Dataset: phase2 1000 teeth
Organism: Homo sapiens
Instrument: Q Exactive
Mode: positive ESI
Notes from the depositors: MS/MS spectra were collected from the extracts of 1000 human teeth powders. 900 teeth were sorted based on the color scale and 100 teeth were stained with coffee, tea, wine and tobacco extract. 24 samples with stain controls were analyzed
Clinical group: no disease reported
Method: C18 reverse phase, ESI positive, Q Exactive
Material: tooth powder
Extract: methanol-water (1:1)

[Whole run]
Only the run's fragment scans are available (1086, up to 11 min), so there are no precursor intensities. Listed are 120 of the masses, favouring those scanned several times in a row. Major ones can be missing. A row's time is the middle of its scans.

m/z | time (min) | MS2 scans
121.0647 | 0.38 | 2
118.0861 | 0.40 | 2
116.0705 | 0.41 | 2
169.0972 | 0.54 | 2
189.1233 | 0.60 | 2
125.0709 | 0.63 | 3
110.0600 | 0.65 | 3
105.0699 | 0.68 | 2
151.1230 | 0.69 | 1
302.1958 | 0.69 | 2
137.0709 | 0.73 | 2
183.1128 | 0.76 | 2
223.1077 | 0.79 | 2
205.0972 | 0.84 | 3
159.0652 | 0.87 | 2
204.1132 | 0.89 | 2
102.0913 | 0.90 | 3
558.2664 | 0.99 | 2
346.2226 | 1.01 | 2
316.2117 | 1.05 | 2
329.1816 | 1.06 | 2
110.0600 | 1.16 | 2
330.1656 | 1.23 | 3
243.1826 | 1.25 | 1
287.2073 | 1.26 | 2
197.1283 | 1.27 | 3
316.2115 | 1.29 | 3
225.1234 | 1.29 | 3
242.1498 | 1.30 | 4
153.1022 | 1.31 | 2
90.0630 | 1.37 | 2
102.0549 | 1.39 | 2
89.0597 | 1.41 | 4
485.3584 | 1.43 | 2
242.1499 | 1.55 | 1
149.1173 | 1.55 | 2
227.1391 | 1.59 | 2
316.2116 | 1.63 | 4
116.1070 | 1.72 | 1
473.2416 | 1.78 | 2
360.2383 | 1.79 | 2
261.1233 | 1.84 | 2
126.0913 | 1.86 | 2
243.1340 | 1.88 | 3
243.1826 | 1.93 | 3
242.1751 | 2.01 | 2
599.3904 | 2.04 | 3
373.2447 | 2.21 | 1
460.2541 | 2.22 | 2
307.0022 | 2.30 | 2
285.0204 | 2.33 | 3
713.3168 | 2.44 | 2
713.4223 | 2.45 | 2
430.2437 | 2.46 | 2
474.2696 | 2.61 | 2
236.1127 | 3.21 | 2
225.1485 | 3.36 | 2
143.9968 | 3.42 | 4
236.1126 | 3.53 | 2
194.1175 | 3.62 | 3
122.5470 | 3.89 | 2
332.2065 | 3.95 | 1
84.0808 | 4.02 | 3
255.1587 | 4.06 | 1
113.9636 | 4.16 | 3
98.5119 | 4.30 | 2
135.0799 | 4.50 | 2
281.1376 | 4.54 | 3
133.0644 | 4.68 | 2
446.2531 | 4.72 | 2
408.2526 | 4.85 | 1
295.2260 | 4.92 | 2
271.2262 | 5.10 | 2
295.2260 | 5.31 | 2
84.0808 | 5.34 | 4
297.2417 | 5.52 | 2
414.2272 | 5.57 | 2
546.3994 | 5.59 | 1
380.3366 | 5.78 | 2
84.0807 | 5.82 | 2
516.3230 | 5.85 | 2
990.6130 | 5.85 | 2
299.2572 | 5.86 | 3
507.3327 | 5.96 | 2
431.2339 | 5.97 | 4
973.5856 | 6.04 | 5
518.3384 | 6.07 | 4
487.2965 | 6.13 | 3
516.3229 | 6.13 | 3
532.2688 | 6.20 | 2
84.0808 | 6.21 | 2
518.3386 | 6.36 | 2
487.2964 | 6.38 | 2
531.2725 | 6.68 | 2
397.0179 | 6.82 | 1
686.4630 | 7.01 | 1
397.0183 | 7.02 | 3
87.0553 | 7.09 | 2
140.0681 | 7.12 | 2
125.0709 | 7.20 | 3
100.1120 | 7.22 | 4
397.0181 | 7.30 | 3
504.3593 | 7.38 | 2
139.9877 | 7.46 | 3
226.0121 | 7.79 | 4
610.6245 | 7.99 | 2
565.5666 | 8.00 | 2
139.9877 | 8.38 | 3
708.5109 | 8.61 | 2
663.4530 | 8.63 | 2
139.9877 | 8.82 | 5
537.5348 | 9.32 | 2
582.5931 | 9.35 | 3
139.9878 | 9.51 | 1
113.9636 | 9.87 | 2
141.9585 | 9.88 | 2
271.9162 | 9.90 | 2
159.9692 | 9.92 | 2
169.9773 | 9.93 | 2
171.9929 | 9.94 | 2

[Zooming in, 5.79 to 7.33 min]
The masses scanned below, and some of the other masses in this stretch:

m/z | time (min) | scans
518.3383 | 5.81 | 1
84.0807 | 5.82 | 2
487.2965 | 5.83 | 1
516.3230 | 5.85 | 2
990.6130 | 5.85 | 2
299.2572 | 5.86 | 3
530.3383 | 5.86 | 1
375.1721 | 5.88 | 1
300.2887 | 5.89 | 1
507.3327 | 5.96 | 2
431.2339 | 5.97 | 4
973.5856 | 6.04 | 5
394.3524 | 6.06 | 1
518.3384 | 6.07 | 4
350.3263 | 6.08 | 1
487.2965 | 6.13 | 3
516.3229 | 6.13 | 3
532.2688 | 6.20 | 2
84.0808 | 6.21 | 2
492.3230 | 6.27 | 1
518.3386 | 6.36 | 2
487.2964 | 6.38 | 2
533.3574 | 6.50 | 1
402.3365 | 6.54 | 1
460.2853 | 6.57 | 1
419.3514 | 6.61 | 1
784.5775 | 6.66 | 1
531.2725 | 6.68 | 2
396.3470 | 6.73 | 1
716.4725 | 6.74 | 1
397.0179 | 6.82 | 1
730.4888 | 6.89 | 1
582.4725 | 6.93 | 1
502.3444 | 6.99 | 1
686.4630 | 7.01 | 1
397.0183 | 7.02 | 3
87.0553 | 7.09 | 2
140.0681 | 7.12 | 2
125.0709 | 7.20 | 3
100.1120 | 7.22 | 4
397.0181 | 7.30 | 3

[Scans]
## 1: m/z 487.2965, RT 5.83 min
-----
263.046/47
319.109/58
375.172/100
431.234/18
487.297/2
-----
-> Tentatively CC(C)(C)c1cc2c(c(C(C)(C)C)c1)OP(=O)(O)Oc1c(cc(C(C)(C)C)cc1C(C)(C)C)C2 (C29H43O4P, [M+H]+). Confidence 0.54. Likely class: Organic phosphoric acids and derivatives.
Assigned peaks:
  263.046 = C13H12O4P+
  319.109 = C17H20O4P+
  375.172 = C21H28O4P+
  431.234 = C25H36O4P+ loss of C4H8
  487.297 = C29H44O4P+ precursor
Candidates for C29H43O4P [M+H]+, with the chance of each:
  CC(C)(C)c1cc2c(c(C(C)(C)C)c1)OP(=O)(O)Oc1c(cc(C(C)(C)C)cc1C(C)(C)C)C2 (0.54)
  CC(C)(C)c1ccc2c(C(C)(C)C)c1Cc1c(C(C)(C)C)ccc(c1C(C)(C)C)OP(=O)(O)O2 (0.04)
  COP1(=O)Oc2c(cc(C(C)(C)C)cc2C(C)(C)C)-c2cc(C(C)(C)C)cc(C(C)(C)C)c2O1 (0.04)
  CC(C)(C)c1cc2c(c(C(C)(C)C)c1)Cc1c(cc(C(C)(C)C)cc1C(C)(C)C)OP(=O)(O)O2 (0.04)
  other (0.34)

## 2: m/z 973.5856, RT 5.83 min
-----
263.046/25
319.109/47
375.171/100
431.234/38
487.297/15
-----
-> Tentative composition C58H87O8P2+. Confidence 0.83.
Assigned peaks:
  263.046 = C13H12O4P+
  319.109 = C17H20O4P+
  375.171 = C21H28O4P+

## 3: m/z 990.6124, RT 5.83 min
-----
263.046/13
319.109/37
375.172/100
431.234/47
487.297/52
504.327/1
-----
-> Comes out with scan 1, and the two masses fit one molecule, C29H43O4P, as [M+H]+ there and [2M+NH4]+ here. So this ion is probably C58H90NO8P2+.
Assigned peaks:
  263.046 = C13H12O4P+
  319.109 = C17H20O4P+
  375.172 = C21H28O4P+
  431.234 = C25H36O4P+

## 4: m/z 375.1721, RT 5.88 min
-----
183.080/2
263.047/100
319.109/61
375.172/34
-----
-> Tentative composition C21H28O4P+. Confidence 0.62.
Assigned peaks:
  263.047 = C13H12O4P+
  319.109 = C17H20O4P+ loss of C4H8
  375.172 = C21H28O4P+ precursor
Candidates for C21H27O4P [M+H]+, with the chance of each:
  CCCCOP(=O)(OCCCC)Oc1cccc2c1Cc1ccccc1-2 (in silico) (0.11)
  CC(C)(C)c1ccc2c(c1)Cc1cc(C(C)(C)C)ccc1OP(=O)(O)O2 (0.05)
  other (0.84)

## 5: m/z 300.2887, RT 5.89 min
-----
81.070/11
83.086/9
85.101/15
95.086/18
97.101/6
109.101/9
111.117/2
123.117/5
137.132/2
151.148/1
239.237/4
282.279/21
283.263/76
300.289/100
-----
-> [M+H]+ of C18H37NO2; probably Palmitoylethanolamide, CCCCCCCCCCCCCCCC(=O)NCCO or a near isomer. Confidence 0.76. Likely class: Organonitrogen compounds.
Assigned peaks:
  81.070 = C6H9+
  83.086 = C6H11+
  85.101 = C6H13+
  95.086 = C7H11+
  97.101 = C7H13+
  109.101 = C8H13+
  123.117 = C9H15+
  239.237 = C16H31O+ loss of C2H7NO
  282.279 = C18H36NO+ loss of H2O
  283.263 = C18H35O2+ loss of NH3
  300.289 = C18H38NO2+ precursor

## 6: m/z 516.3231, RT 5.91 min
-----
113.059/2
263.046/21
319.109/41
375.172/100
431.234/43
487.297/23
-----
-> Tentative composition C32H42N3O3+. This scan alone may not settle the call. Confidence 0.76.
Assigned peaks:
  319.109 = C19H15N2O3+
  375.172 = C23H23N2O3+
  431.234 = C27H31N2O3+ loss of C5H11N
  487.297 = C31H39N2O3+ loss of CH3N

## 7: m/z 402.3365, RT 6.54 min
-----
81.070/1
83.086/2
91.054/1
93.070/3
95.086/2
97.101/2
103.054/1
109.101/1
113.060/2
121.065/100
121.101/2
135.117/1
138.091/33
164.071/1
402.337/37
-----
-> Ion C26H44NO2+, likely [M+H]+ of C26H43NO2; structure open. Confidence 0.94. Likely class: Phenols.
Assigned peaks:
  121.065 = C8H9O+
  138.091 = C8H12NO+
  402.337 = C26H44NO2+ precursor

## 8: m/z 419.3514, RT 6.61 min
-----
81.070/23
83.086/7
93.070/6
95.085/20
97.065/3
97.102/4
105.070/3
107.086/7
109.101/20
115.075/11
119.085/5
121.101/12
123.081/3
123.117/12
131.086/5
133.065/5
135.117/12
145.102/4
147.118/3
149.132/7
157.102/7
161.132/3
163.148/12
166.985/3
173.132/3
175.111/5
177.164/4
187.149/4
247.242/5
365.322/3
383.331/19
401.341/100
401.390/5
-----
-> Composition C27H47O3+; not identified further. Confidence 1.00. Likely class: Steroids and steroid derivatives.
Assigned peaks:
  81.070 = C6H9+
  83.086 = C6H11+
  93.070 = C7H9+
  95.085 = C7H11+
  97.102 = C7H13+
  107.086 = C8H11+
  109.101 = C8H13+
  115.075 = C6H11O2+
  119.085 = C9H11+
  121.101 = C9H13+
  123.117 = C9H15+
  131.086 = C10H11+
  133.065 = C9H9O+
  135.117 = C10H15+
  145.102 = C11H13+
  149.132 = C11H17+
  157.102 = C12H13+
  163.148 = C12H19+
  175.111 = C12H15O+
  187.149 = C14H19+
  247.242 = C18H31+
  383.331 = C27H43O+ loss of 2 H2O
  401.341 = C27H45O2+ loss of H2O

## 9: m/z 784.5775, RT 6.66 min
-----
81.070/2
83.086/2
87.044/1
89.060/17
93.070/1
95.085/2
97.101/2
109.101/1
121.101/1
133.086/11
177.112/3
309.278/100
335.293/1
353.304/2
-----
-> Ion C40H82NO13+, likely [M+NH4]+ of C40H78O13; structure open. Confidence 0.98.
Assigned peaks:
  89.060 = C4H9O2+
  133.086 = C6H13O3+
  309.278 = C20H37O2+
Candidates for C40H78O13 [M+NH4]+, with the chance of each:
  CCCCCCCCC=CCCCCCCCC(=O)OCCOCCOCCOCCOCCOCCOCCOCCOCCOCCOCCO (in silico) (0.20)
  other (0.80)

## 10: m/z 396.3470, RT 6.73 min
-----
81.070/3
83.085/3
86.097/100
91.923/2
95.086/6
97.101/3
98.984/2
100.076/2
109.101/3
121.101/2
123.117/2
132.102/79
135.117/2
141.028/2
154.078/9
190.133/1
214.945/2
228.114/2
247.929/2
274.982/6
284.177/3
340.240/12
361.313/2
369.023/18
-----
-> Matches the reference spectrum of FA 18:1 amide of leucine: C24H45NO3, ion [M+H]+.
Assigned peaks:
  81.070 = C6H9+
  83.085 = C6H11+
  86.097 = C5H12N+
  95.086 = C7H11+
  97.101 = C7H13+
  100.076 = C5H10NO+
  109.101 = C8H13+
  121.101 = C9H13+
  123.117 = C9H15+
  132.102 = C6H14NO2+
  135.117 = C10H15+

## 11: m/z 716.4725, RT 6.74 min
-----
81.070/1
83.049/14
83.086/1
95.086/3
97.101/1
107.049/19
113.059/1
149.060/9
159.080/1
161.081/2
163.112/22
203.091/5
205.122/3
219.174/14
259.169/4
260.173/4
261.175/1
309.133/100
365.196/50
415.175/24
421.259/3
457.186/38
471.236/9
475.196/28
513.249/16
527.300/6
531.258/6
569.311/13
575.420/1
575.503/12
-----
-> Ion C41H66NO9+, likely [M+NH4]+ of C41H62O9; structure open. Confidence 0.91.
Assigned peaks:
  83.049 = C5H7O+
  107.049 = C7H7O+
  149.060 = C9H9O2+
  163.112 = C11H15O+
  203.091 = C9H15O5+
  219.174 = C15H23O+
  309.133 = C16H21O6+
  365.196 = C20H29O6+
  415.175 = C23H27O7+
  471.236 = C27H35O7+
  475.196 = C25H31O9+
  527.300 = C31H43O7+
  531.258 = C29H39O9+
Candidates for C41H62O9 [M+NH4]+, with the chance of each:
  CC(=O)OCC(CO)(COC(=O)CCc1cc(C(C)(C)C)c(O)c(C(C)(C)C)c1)COC(=O)CCc1cc(C(C)(C)C)c(O)c(C(C)(C)C)c1 (in silico) (0.18)
  other (0.82)

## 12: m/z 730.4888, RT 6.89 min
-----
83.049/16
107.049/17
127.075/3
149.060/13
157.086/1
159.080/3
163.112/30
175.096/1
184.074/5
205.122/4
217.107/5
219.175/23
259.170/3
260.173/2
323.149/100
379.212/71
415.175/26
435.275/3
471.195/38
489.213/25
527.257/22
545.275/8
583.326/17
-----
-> Ion C42H68NO9+, likely [M+NH4]+ of C42H64O9; structure open. Confidence 0.90. Likely class: Benzene and substituted derivatives.
Assigned peaks:
  83.049 = C5H7O+
  107.049 = C7H7O+
  149.060 = C9H9O2+
  163.112 = C11H15O+
  217.107 = C10H17O5+
  219.175 = C15H23O+
  323.149 = C17H23O6+
  379.212 = C21H31O6+
  415.175 = C23H27O7+
  489.213 = C26H33O9+
  545.275 = C30H41O9+
Candidates for C42H64O9 [M+NH4]+, with the chance of each:
  CCC(=O)OCC(CO)(COC(=O)CCc1cc(C(C)(C)C)c(O)c(C(C)(C)C)c1)COC(=O)CCc1cc(C(C)(C)C)c(O)c(C(C)(C)C)c1 (in silico) (0.12)
  CC(C)(C)c1cc(CCC(=O)OCC(CO)(COCC2CO2)COC(=O)CCc2cc(C(C)(C)C)c(O)c(C(C)(C)C)c2)cc(C(C)(C)C)c1O (in silico) (0.08)
  other (0.80)

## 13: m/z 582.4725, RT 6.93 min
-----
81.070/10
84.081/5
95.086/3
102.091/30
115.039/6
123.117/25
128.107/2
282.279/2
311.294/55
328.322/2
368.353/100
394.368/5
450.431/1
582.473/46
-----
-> Composition C34H64NO6+; not identified further. Confidence 0.93.
Assigned peaks:
  81.070 = C6H9+
  84.081 = C5H10N+
  102.091 = C5H12NO+
  115.039 = C5H7O3+
  123.117 = C9H15+
  311.294 = C20H39O2+
  368.353 = C23H46NO2+
  394.368 = C25H48NO2+
  582.473 = C34H64NO6+ precursor

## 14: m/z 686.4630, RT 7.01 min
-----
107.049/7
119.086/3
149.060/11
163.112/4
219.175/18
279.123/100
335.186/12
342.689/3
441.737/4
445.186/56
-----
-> Ion C40H64NO8+, likely [M+NH4]+ of C40H60O8; structure open. Confidence 0.96. Likely class: Benzene and substituted derivatives.
Assigned peaks:
  107.049 = C7H7O+
  149.060 = C9H9O2+
  163.112 = C11H15O+
  219.175 = C15H23O+
  279.123 = C15H19O5+
  335.186 = C19H27O5+
  445.186 = C24H29O8+
Candidates for C40H60O8 [M+NH4]+, with the chance of each:
  CC(C)(C)c1cc(CCC(=O)OCC2(COC(=O)CCc3cc(C(C)(C)C)c(O)c(C(C)(C)C)c3)COCOC2)cc(C(C)(C)C)c1O (in silico) (0.19)
  CC(COC=O)(COC(=O)CCc1cc(C(C)(C)C)c(O)c(C(C)(C)C)c1)COC(=O)CCc1cc(C(C)(C)C)c(O)c(C(C)(C)C)c1 (0.05)
  other (0.76)

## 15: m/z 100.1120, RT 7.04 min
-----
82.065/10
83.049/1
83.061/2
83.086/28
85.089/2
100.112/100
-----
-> Composition C6H14N+; not identified further. Confidence 1.00.
Assigned peaks:
  83.086 = C6H11+ loss of NH3
  100.112 = C6H14N+ precursor

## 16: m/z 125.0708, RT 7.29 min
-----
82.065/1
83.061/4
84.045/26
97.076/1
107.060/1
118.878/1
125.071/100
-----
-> Composition C6H9N2O+; not identified further. Confidence 1.00.
Assigned peaks:
  83.061 = C4H7N2+ loss of C2H2O
  84.045 = C4H6NO+ loss of C2H3N
  97.076 = C5H9N2+ loss of CO
  107.060 = C6H7N2+ loss of H2O
  125.071 = C6H9N2O+ precursor

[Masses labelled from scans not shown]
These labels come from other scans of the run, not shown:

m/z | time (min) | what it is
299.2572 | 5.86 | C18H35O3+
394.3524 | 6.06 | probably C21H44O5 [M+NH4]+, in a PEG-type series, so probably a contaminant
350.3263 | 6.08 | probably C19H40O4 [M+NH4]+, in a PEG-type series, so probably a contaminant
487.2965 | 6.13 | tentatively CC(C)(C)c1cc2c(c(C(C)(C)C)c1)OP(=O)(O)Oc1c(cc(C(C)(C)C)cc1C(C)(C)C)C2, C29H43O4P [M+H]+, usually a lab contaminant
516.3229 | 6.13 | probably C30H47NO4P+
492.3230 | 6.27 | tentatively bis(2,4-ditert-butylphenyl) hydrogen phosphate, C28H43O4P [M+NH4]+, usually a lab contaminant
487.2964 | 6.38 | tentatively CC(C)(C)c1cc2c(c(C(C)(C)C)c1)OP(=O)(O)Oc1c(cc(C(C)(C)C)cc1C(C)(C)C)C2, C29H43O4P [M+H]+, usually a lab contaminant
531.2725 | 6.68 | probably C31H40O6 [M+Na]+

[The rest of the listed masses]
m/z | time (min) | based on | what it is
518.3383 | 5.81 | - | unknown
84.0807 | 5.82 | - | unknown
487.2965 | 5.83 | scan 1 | tentatively CC(C)(C)c1cc2c(c(C(C)(C)C)c1)OP(=O)(O)Oc1c(cc(C(C)(C)C)cc1C(C)(C)C)C2, C29H43O4P [M+H]+, usually a lab contaminant
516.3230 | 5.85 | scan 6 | tentatively C32H42N3O3+
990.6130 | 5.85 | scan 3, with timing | probably [2M+NH4]+ of the molecule that gives 487.2965 (C29H43O4P), usually a lab contaminant
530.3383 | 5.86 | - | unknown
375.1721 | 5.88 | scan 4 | tentatively C21H28O4P+
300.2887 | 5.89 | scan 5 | likely Palmitoylethanolamide or an isomer, C18H37NO2 [M+H]+
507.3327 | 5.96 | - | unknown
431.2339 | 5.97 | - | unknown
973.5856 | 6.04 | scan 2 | tentatively C58H87O8P2+
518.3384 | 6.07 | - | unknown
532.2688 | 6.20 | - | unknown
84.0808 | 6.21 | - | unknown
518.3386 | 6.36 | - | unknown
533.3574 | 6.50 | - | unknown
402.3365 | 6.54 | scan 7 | probably C26H43NO2 [M+H]+
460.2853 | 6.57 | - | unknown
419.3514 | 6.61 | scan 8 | C27H47O3+
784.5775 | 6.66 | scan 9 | probably C40H78O13 [M+NH4]+
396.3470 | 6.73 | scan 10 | putatively FA 18:1 amide of leucine, C24H45NO3 [M+H]+
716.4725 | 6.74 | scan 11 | probably C41H62O9 [M+NH4]+
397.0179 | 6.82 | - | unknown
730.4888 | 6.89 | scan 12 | probably C42H64O9 [M+NH4]+
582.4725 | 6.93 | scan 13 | C34H64NO6+
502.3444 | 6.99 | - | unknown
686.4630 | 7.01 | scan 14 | probably C40H60O8 [M+NH4]+
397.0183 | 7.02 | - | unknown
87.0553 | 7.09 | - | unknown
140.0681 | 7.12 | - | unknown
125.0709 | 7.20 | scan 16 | C6H9N2O+
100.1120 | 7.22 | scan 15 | C6H14N+
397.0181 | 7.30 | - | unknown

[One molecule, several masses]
- At 5.83 min, 2 masses probably come from one molecule, tentatively CC(C)(C)c1cc2c(c(C(C)(C)C)c1)OP(=O)(O)Oc1c(cc(C(C)(C)C)cc1C(C)(C)C)C2 (C29H43O4P), usually a lab contaminant: 487.2965 [M+H]+ and 990.6130 [2M+NH4]+.